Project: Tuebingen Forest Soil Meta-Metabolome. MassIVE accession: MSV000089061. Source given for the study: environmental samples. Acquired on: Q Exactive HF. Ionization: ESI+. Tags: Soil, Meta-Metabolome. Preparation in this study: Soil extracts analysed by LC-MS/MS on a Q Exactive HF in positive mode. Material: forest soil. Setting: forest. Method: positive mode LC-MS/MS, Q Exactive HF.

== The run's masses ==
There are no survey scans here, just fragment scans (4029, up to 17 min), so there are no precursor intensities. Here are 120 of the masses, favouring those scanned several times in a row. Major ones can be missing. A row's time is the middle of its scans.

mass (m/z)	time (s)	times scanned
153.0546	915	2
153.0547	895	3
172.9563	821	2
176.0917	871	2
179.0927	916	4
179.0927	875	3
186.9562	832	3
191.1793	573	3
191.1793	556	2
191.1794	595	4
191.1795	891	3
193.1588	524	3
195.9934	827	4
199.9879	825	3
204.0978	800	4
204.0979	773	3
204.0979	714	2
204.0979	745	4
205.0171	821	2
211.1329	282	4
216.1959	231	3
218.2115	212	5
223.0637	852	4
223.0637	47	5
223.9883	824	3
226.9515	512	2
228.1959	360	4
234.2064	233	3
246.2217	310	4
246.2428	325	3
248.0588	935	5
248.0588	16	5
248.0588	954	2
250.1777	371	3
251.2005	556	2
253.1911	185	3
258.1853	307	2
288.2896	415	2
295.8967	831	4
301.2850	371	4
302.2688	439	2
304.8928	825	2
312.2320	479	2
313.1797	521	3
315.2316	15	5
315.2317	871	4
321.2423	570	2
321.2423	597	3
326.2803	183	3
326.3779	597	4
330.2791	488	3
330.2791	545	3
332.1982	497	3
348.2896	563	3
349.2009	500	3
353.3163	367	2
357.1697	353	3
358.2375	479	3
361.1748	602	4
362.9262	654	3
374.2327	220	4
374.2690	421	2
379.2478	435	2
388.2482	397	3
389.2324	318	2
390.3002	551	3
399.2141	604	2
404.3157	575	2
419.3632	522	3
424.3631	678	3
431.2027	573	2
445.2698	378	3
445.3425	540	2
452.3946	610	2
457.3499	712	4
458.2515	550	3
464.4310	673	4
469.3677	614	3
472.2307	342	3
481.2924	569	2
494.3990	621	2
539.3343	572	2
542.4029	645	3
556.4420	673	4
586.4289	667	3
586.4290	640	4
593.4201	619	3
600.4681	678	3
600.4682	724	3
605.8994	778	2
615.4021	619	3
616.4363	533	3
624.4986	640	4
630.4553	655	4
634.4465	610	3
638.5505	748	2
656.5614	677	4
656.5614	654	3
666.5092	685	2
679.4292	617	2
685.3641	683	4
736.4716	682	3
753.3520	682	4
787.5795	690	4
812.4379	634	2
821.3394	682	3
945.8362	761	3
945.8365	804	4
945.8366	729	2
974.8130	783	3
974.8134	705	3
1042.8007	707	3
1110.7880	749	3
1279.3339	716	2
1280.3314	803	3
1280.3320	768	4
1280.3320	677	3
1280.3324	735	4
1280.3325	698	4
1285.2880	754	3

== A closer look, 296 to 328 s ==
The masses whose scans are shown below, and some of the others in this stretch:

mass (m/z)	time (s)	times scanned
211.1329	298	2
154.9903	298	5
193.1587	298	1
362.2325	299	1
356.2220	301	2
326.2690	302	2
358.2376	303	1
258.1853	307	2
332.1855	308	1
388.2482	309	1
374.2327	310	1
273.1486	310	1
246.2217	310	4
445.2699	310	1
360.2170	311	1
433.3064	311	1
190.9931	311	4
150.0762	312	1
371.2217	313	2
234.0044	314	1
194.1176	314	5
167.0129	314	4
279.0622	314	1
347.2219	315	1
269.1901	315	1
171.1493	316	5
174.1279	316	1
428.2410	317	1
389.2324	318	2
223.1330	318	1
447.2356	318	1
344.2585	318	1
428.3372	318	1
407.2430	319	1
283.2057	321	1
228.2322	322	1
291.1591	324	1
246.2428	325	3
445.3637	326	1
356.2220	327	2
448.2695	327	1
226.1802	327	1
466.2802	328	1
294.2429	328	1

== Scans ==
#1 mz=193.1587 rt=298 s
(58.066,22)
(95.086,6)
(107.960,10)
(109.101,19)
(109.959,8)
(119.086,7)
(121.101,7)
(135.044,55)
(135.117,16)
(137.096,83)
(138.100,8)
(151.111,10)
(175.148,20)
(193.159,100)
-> C13H21O+; most likely C13H20O as [M+H]+. No structure assigned.
Peak formulas, by exact mass: m/z 95.086 C7H11+ (C6H10O lost); m/z 109.101 C8H13+ (C5H8O lost); m/z 119.086 C9H11+ (C4H10O lost); m/z 135.117 C10H15+ (C3H6O lost); m/z 137.096 C9H13O+ (C4H8 lost); m/z 151.111 C10H15O+ (C3H6 lost); m/z 175.148 C13H19+ (H2O lost); m/z 193.159 precursor

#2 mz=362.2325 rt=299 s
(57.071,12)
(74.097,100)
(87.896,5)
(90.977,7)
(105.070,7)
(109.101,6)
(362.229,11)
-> Composition C21H32NO4+; not identified further. This scan alone may not settle the call.
Peak formulas, by exact mass: m/z 57.071 C4H9+; m/z 105.070 C8H9+; m/z 109.101 C8H13+

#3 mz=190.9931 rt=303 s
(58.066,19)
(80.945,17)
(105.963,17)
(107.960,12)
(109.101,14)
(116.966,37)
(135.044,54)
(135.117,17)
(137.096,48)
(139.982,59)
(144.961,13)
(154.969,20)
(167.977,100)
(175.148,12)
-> Reads as inorganic or metal-containing ion.

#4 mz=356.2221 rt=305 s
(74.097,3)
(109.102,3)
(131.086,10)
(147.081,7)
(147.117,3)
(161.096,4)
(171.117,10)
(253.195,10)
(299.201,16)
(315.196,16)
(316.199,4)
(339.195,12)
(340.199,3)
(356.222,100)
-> Best ion formula, uncertain: C22H30NO3+.
Peak formulas, by exact mass: m/z 74.097 C4H12N+; m/z 109.102 C8H13+; m/z 131.086 C10H11+; m/z 147.081 C10H11O+; m/z 147.117 C11H15+; m/z 161.096 C11H13O+ (C11H17NO2 lost); m/z 171.117 C13H15+ (C9H15NO3 lost); m/z 253.195 C19H25+ (C3H5NO3 lost); m/z 299.201 C20H27O2+ (C2H3NO lost); m/z 315.196 C20H27O3+ (C2H3N lost); m/z 356.222 precursor

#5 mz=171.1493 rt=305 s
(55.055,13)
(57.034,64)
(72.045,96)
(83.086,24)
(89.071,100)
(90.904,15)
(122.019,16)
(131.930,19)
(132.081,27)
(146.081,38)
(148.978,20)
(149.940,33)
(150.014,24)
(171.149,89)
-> C9H19N2O+; most likely C9H18N2O as [M+H]+. No structure assigned.
Peak formulas, by exact mass: m/z 55.055 C4H7+ (C5H12N2O lost); m/z 57.034 C3H5O+ (C6H14N2 lost); m/z 72.045 C3H6NO+ (C6H13N lost); m/z 83.086 C6H11+ (C3H8N2O lost); m/z 89.071 C3H9N2O+ (C6H10 lost); m/z 171.149 precursor

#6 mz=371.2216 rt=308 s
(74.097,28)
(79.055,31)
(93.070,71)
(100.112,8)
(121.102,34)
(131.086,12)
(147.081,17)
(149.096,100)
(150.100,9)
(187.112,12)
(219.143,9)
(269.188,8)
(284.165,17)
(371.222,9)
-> Best ion formula, uncertain: C23H31O4+. This ion alone may not settle the call.
Peak formulas, by exact mass: m/z 79.055 C6H7+; m/z 93.070 C7H9+; m/z 131.086 C10H11+; m/z 147.081 C10H11O+; m/z 149.096 C10H13O+; m/z 187.112 C13H15O+ (C10H16O3 lost); m/z 371.222 precursor

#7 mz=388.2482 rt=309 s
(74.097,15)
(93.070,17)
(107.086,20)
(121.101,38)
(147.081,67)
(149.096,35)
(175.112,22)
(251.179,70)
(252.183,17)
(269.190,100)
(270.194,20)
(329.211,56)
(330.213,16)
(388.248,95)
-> Best ion formula, uncertain: C23H34NO4+.
Peak formulas, by exact mass: m/z 74.097 C4H12N+; m/z 93.070 C7H9+; m/z 107.086 C8H11+; m/z 147.081 C10H11O+; m/z 149.096 C10H13O+; m/z 175.112 C12H15O+; m/z 251.179 C19H23+ (C4H11NO4 lost); m/z 269.190 C19H25O+ (C4H9NO3 lost); m/z 388.248 precursor

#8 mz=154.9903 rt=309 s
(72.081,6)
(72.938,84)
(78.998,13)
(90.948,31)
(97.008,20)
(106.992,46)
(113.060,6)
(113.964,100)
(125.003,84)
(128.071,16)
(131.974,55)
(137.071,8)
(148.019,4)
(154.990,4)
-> Probably not a sample metabolite as such: iron adduct ion, FeC4H7N2O+.

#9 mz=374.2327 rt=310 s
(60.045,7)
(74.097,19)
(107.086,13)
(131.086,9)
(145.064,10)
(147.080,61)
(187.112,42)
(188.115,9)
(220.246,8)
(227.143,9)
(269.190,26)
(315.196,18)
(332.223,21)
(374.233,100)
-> Best ion formula, uncertain: C22H32NO4+.
Peak formulas, by exact mass: m/z 60.045 C2H6NO+; m/z 74.097 C4H12N+; m/z 107.086 C8H11+; m/z 131.086 C10H11+; m/z 145.064 C10H9O+; m/z 147.080 C10H11O+; m/z 187.112 C13H15O+ (C9H17NO3 lost); m/z 227.143 C16H19O+ (C6H13NO3 lost); m/z 269.190 C19H25O+ (C3H7NO3 lost); m/z 315.196 C20H27O3+ (C2H5NO lost); m/z 332.223 C20H30NO3+ (C2H2O lost); m/z 374.233 precursor

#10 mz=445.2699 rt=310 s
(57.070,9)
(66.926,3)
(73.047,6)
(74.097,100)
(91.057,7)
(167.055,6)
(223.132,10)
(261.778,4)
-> Best ion formula, uncertain: C25H37N2O5+. This ion alone may not settle the call.
Peak formulas, by exact mass: m/z 57.070 C4H9+; m/z 74.097 C4H12N+

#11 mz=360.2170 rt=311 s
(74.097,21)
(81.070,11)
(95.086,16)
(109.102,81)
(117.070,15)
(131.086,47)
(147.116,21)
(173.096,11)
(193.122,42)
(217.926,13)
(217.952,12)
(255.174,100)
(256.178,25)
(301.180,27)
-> Composition C21H30NO4+; not identified further.
Peak formulas, by exact mass: m/z 81.070 C6H9+; m/z 95.086 C7H11+; m/z 109.102 C8H13+; m/z 117.070 C9H9+; m/z 131.086 C10H11+; m/z 147.116 C11H15+; m/z 173.096 C12H13O+ (C9H17NO3 lost); m/z 193.122 C12H17O2+ (C9H13NO2 lost); m/z 255.174 C18H23O+ (C3H7NO3 lost); m/z 301.180 C19H25O3+ (C2H5NO lost)

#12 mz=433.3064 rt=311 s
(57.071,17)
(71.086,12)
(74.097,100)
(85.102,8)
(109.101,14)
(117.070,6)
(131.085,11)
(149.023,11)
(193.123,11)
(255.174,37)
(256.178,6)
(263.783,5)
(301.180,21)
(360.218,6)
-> C25H41N2O4+; most likely C25H37NO4 as [M+NH4]+. No structure assigned.
Peak formulas, by exact mass: m/z 57.071 C4H9+; m/z 71.086 C5H11+; m/z 74.097 C4H12N+; m/z 85.102 C6H13+; m/z 109.101 C8H13+; m/z 117.070 C9H9+; m/z 131.085 C10H11+; m/z 149.023 C8H5O3+; m/z 193.123 C12H17O2+; m/z 255.174 C18H23O+ (C7H18N2O3 lost); m/z 301.180 C19H25O3+ (C6H16N2O lost); m/z 360.218 C21H30NO4+ (C4H11N lost)

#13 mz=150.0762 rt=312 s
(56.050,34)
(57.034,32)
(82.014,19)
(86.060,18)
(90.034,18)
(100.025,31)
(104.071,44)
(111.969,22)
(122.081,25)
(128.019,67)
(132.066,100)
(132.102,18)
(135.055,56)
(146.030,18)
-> C5H12NO4+; most likely C5H11NO4 as [M+H]+. No structure assigned. Some main peaks are unassigned, so the spectrum may be mixed.

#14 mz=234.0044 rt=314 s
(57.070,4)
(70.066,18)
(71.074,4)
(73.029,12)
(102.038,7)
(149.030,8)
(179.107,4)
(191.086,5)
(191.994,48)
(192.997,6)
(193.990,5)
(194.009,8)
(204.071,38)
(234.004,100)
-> Neutral losses: C2H2O to 191.994.

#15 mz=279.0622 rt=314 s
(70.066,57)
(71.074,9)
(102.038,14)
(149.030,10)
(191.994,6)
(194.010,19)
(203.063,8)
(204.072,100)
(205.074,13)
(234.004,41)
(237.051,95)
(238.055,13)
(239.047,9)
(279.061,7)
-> Best ion formula, uncertain: C13H15N2OS2+.
Peak formulas, by exact mass: m/z 70.066 C4H8N+; m/z 102.038 C4H8NS+ (C9H7NOS lost); m/z 191.994 C9H6NS2+ (C4H9NO lost); m/z 194.010 C9H8NS2+ (C4H7NO lost); m/z 203.063 C11H11N2S+ (C2H4OS lost); m/z 204.072 C11H12N2S+•; m/z 234.004 C11H8NOS2+ (C2H7N lost); m/z 237.051 C11H13N2S2+ (C2H2O lost); m/z 279.061 precursor
Chance of each structure for C13H14N2OS2 [M+H]+: CC(=O)CSc1ncnc2sc3c(c12)CCCC3 (38%); other (62%)

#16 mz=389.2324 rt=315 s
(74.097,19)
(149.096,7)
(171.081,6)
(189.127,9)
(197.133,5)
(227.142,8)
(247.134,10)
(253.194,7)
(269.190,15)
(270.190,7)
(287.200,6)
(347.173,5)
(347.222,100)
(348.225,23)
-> Best ion formula, uncertain: C23H33O5+.
Peak formulas, by exact mass: m/z 149.096 C10H13O+; m/z 171.081 C12H11O+; m/z 189.127 C13H17O+; m/z 197.133 C15H17+ (C8H16O5 lost); m/z 247.134 C15H19O3+ (C8H14O2 lost); m/z 269.190 C19H25O+ (C4H8O4 lost); m/z 347.222 C21H31O4+ (C2H2O lost)

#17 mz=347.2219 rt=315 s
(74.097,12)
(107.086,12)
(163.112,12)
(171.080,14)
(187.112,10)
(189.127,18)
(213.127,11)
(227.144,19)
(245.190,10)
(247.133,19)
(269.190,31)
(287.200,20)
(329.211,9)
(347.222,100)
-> Composition C21H31O4+; not identified further.
Peak formulas, by exact mass: m/z 107.086 C8H11+; m/z 163.112 C11H15O+ (C10H16O3 lost); m/z 171.080 C12H11O+ (C9H20O3 lost); m/z 187.112 C13H15O+ (C8H16O3 lost); m/z 189.127 C13H17O+ (C8H14O3 lost); m/z 227.144 C16H19O+ (C5H12O3 lost); m/z 245.190 C17H25O+ (C4H6O3 lost); m/z 247.133 C15H19O3+ (C6H12O lost); m/z 269.190 C19H25O+ (C2H6O3 lost); m/z 329.211 C21H29O3+ (H2O lost); m/z 347.222 precursor

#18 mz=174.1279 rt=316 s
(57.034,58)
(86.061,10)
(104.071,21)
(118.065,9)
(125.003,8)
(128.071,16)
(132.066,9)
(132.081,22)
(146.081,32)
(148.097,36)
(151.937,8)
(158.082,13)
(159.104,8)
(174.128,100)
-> Best ion formula, uncertain: C12H16N+. Some main peaks are unassigned, so the spectrum may be mixed.

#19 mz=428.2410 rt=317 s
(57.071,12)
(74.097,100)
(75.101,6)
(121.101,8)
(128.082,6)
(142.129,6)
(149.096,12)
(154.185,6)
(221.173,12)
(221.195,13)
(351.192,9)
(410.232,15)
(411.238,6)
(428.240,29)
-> Best ion formula, uncertain: C23H35NNaO5+. This ion alone may not settle the call.
Peak formulas, by exact mass: m/z 57.071 C4H9+; m/z 74.097 C4H12N+; m/z 149.096 C10H13O+; m/z 410.232 C23H33NNaO4+ (H2O lost); m/z 428.240 precursor

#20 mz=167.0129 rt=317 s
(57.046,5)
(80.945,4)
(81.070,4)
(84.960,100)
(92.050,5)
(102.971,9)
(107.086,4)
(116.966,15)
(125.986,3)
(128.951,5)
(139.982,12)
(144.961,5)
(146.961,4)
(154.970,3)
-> Reads as inorganic or metal-containing ion. This scan alone may not settle the call.

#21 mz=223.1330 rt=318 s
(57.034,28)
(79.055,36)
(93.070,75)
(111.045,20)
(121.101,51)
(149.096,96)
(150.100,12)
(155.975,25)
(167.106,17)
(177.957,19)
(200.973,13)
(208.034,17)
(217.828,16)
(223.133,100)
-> Composition C13H19O3+; not identified further.
Peak formulas, by exact mass: m/z 57.034 C3H5O+ (C10H14O2 lost); m/z 79.055 C6H7+ (C7H12O3 lost); m/z 93.070 C7H9+ (C6H10O3 lost); m/z 111.045 C6H7O2+ (C7H12O lost); m/z 149.096 C10H13O+ (C3H6O2 lost); m/z 167.106 C10H15O2+ (C3H4O lost); m/z 223.133 precursor

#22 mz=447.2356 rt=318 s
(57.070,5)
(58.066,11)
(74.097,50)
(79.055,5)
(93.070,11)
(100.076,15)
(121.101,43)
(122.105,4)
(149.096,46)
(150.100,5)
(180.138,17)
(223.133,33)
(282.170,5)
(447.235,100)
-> Small ions: 149.096 C10H13O+, 100.076 C5H10NO+, 93.070 C7H9+, 79.055 C6H7+, 74.097 C4H12N+, 57.070 C4H9+.

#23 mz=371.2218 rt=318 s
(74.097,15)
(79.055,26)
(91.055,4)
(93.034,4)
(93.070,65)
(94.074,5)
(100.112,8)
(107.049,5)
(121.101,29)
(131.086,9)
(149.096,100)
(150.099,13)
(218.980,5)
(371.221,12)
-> Best ion formula, uncertain: C23H31O4+. This ion alone may not settle the call.
Peak formulas, by exact mass: m/z 79.055 C6H7+; m/z 91.055 C7H7+; m/z 93.034 C6H5O+; m/z 93.070 C7H9+; m/z 107.049 C7H7O+; m/z 131.086 C10H11+; m/z 149.096 C10H13O+; m/z 371.221 precursor

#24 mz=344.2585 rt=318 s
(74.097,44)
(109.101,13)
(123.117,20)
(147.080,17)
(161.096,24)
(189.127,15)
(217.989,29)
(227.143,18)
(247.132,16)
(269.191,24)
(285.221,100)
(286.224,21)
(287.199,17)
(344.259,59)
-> Best ion formula, uncertain: C22H34NO2+.
Peak formulas, by exact mass: m/z 74.097 C4H12N+; m/z 109.101 C8H13+; m/z 123.117 C9H15+; m/z 147.080 C10H11O+ (C12H23NO lost); m/z 161.096 C11H13O+ (C11H21NO lost); m/z 189.127 C13H17O+ (C9H17NO lost); m/z 227.143 C16H19O+ (C6H15NO lost); m/z 269.191 C19H25O+ (C3H9NO lost); m/z 285.221 C20H29O+ (C2H5NO lost); m/z 344.259 precursor

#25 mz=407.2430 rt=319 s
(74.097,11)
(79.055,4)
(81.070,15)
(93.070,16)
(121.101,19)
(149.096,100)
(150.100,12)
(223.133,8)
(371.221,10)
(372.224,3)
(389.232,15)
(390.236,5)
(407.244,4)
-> Best ion formula, uncertain: C23H35O6+.
Peak formulas, by exact mass: m/z 81.070 C6H9+; m/z 93.070 C7H9+; m/z 149.096 C10H13O+; m/z 223.133 C13H19O3+ (C10H16O3 lost); m/z 389.232 C23H33O5+ (H2O lost); m/z 407.244 precursor

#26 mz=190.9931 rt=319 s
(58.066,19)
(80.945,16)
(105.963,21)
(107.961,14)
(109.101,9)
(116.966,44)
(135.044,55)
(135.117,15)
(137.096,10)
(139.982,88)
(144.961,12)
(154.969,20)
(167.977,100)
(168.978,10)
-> Reads as inorganic or metal-containing ion.

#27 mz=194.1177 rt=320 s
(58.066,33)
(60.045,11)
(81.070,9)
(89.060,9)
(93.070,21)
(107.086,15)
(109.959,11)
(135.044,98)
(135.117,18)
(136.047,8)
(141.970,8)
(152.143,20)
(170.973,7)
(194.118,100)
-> C11H16NO2+; most likely C11H15NO2 as [M+H]+. No structure assigned.
Peak formulas, by exact mass: m/z 58.066 C3H8N+ (C8H8O2 lost); m/z 60.045 C2H6NO+ (C9H10O lost); m/z 81.070 C6H9+ (C5H7NO2 lost); m/z 93.070 C7H9+ (C4H7NO2 lost); m/z 107.086 C8H11+ (C3H5NO2 lost); m/z 135.044 C8H7O2+ (C3H9N lost); m/z 135.117 C10H15+ (CHNO2 lost); m/z 194.118 precursor

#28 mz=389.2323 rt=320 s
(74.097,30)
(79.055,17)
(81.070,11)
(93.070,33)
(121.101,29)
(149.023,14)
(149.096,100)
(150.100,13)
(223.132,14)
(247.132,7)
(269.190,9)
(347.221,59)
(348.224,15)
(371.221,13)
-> Best ion formula, uncertain: C23H33O5+.
Peak formulas, by exact mass: m/z 79.055 C6H7+; m/z 81.070 C6H9+; m/z 93.070 C7H9+; m/z 149.023 C8H5O3+; m/z 149.096 C10H13O+; m/z 269.190 C19H25O+ (C4H8O4 lost); m/z 371.221 C23H31O4+ (H2O lost)

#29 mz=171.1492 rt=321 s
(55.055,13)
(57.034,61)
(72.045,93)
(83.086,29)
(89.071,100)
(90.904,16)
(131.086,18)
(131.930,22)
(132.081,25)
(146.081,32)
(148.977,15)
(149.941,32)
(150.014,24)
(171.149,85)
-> C9H19N2O+; most likely C9H18N2O as [M+H]+. No structure assigned.
Peak formulas, by exact mass: m/z 55.055 C4H7+ (C5H12N2O lost); m/z 57.034 C3H5O+ (C6H14N2 lost); m/z 72.045 C3H6NO+ (C6H13N lost); m/z 83.086 C6H11+ (C3H8N2O lost); m/z 89.071 C3H9N2O+ (C6H10 lost); m/z 171.149 precursor

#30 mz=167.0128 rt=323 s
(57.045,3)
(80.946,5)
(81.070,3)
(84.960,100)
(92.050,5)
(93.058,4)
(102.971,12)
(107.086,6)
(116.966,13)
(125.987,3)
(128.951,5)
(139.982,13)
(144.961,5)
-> Reads as inorganic or metal-containing ion. This scan alone may not settle the call.

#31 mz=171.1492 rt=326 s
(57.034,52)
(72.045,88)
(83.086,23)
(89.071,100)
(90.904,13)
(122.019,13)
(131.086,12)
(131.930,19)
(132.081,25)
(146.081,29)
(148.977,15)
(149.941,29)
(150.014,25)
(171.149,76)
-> C9H19N2O+; most likely C9H18N2O as [M+H]+. No structure assigned.
Peak formulas, by exact mass: m/z 57.034 C3H5O+ (C6H14N2 lost); m/z 72.045 C3H6NO+ (C6H13N lost); m/z 83.086 C6H11+ (C3H8N2O lost); m/z 89.071 C3H9N2O+ (C6H10 lost); m/z 171.149 precursor

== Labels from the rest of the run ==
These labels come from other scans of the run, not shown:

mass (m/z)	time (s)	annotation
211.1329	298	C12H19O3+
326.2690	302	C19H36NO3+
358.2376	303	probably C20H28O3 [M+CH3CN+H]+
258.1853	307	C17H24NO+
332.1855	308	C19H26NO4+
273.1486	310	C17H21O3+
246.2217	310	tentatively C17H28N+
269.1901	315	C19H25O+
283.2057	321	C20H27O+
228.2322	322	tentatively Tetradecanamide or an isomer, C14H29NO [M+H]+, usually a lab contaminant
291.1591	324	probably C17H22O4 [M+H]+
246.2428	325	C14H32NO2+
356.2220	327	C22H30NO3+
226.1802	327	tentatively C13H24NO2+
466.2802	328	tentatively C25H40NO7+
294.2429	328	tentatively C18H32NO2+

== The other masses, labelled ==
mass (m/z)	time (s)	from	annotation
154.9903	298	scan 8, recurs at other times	probably an iron adduct ion (perhaps background, or a peak's tail)
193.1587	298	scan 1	probably C13H20O [M+H]+
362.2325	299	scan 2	probably C21H32NO4+
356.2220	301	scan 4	tentatively C22H30NO3+
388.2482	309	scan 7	tentatively C23H34NO4+
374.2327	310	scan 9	tentatively C22H32NO4+
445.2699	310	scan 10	tentatively C25H37N2O5+
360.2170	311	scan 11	C21H30NO4+
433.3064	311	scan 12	probably C25H37NO4 [M+NH4]+
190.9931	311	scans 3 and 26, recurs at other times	probably an inorganic or metal-containing ion (perhaps background, or a peak's tail)
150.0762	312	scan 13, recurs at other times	probably C5H11NO4 [M+H]+ (the spectrum may be mixed) (perhaps background, or a peak's tail)
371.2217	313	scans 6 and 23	tentatively C23H31O4+
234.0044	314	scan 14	unknown
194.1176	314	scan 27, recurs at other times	probably C11H15NO2 [M+H]+ (perhaps background, or a peak's tail)
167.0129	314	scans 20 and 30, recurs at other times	probably an inorganic or metal-containing ion (perhaps background, or a peak's tail)
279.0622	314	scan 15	tentatively C13H15N2OS2+
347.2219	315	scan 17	C21H31O4+
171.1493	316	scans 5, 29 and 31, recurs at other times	probably C9H18N2O [M+H]+ (perhaps background, or a peak's tail)
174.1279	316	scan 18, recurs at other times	tentatively C12H16N+ (the spectrum may be mixed) (perhaps background, or a peak's tail)
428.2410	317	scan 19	tentatively C23H35NNaO5+
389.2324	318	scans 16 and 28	tentatively C23H33O5+
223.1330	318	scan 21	C13H19O3+
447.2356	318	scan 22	unknown
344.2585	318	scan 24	tentatively C22H34NO2+
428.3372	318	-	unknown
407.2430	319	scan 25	tentatively C23H35O6+
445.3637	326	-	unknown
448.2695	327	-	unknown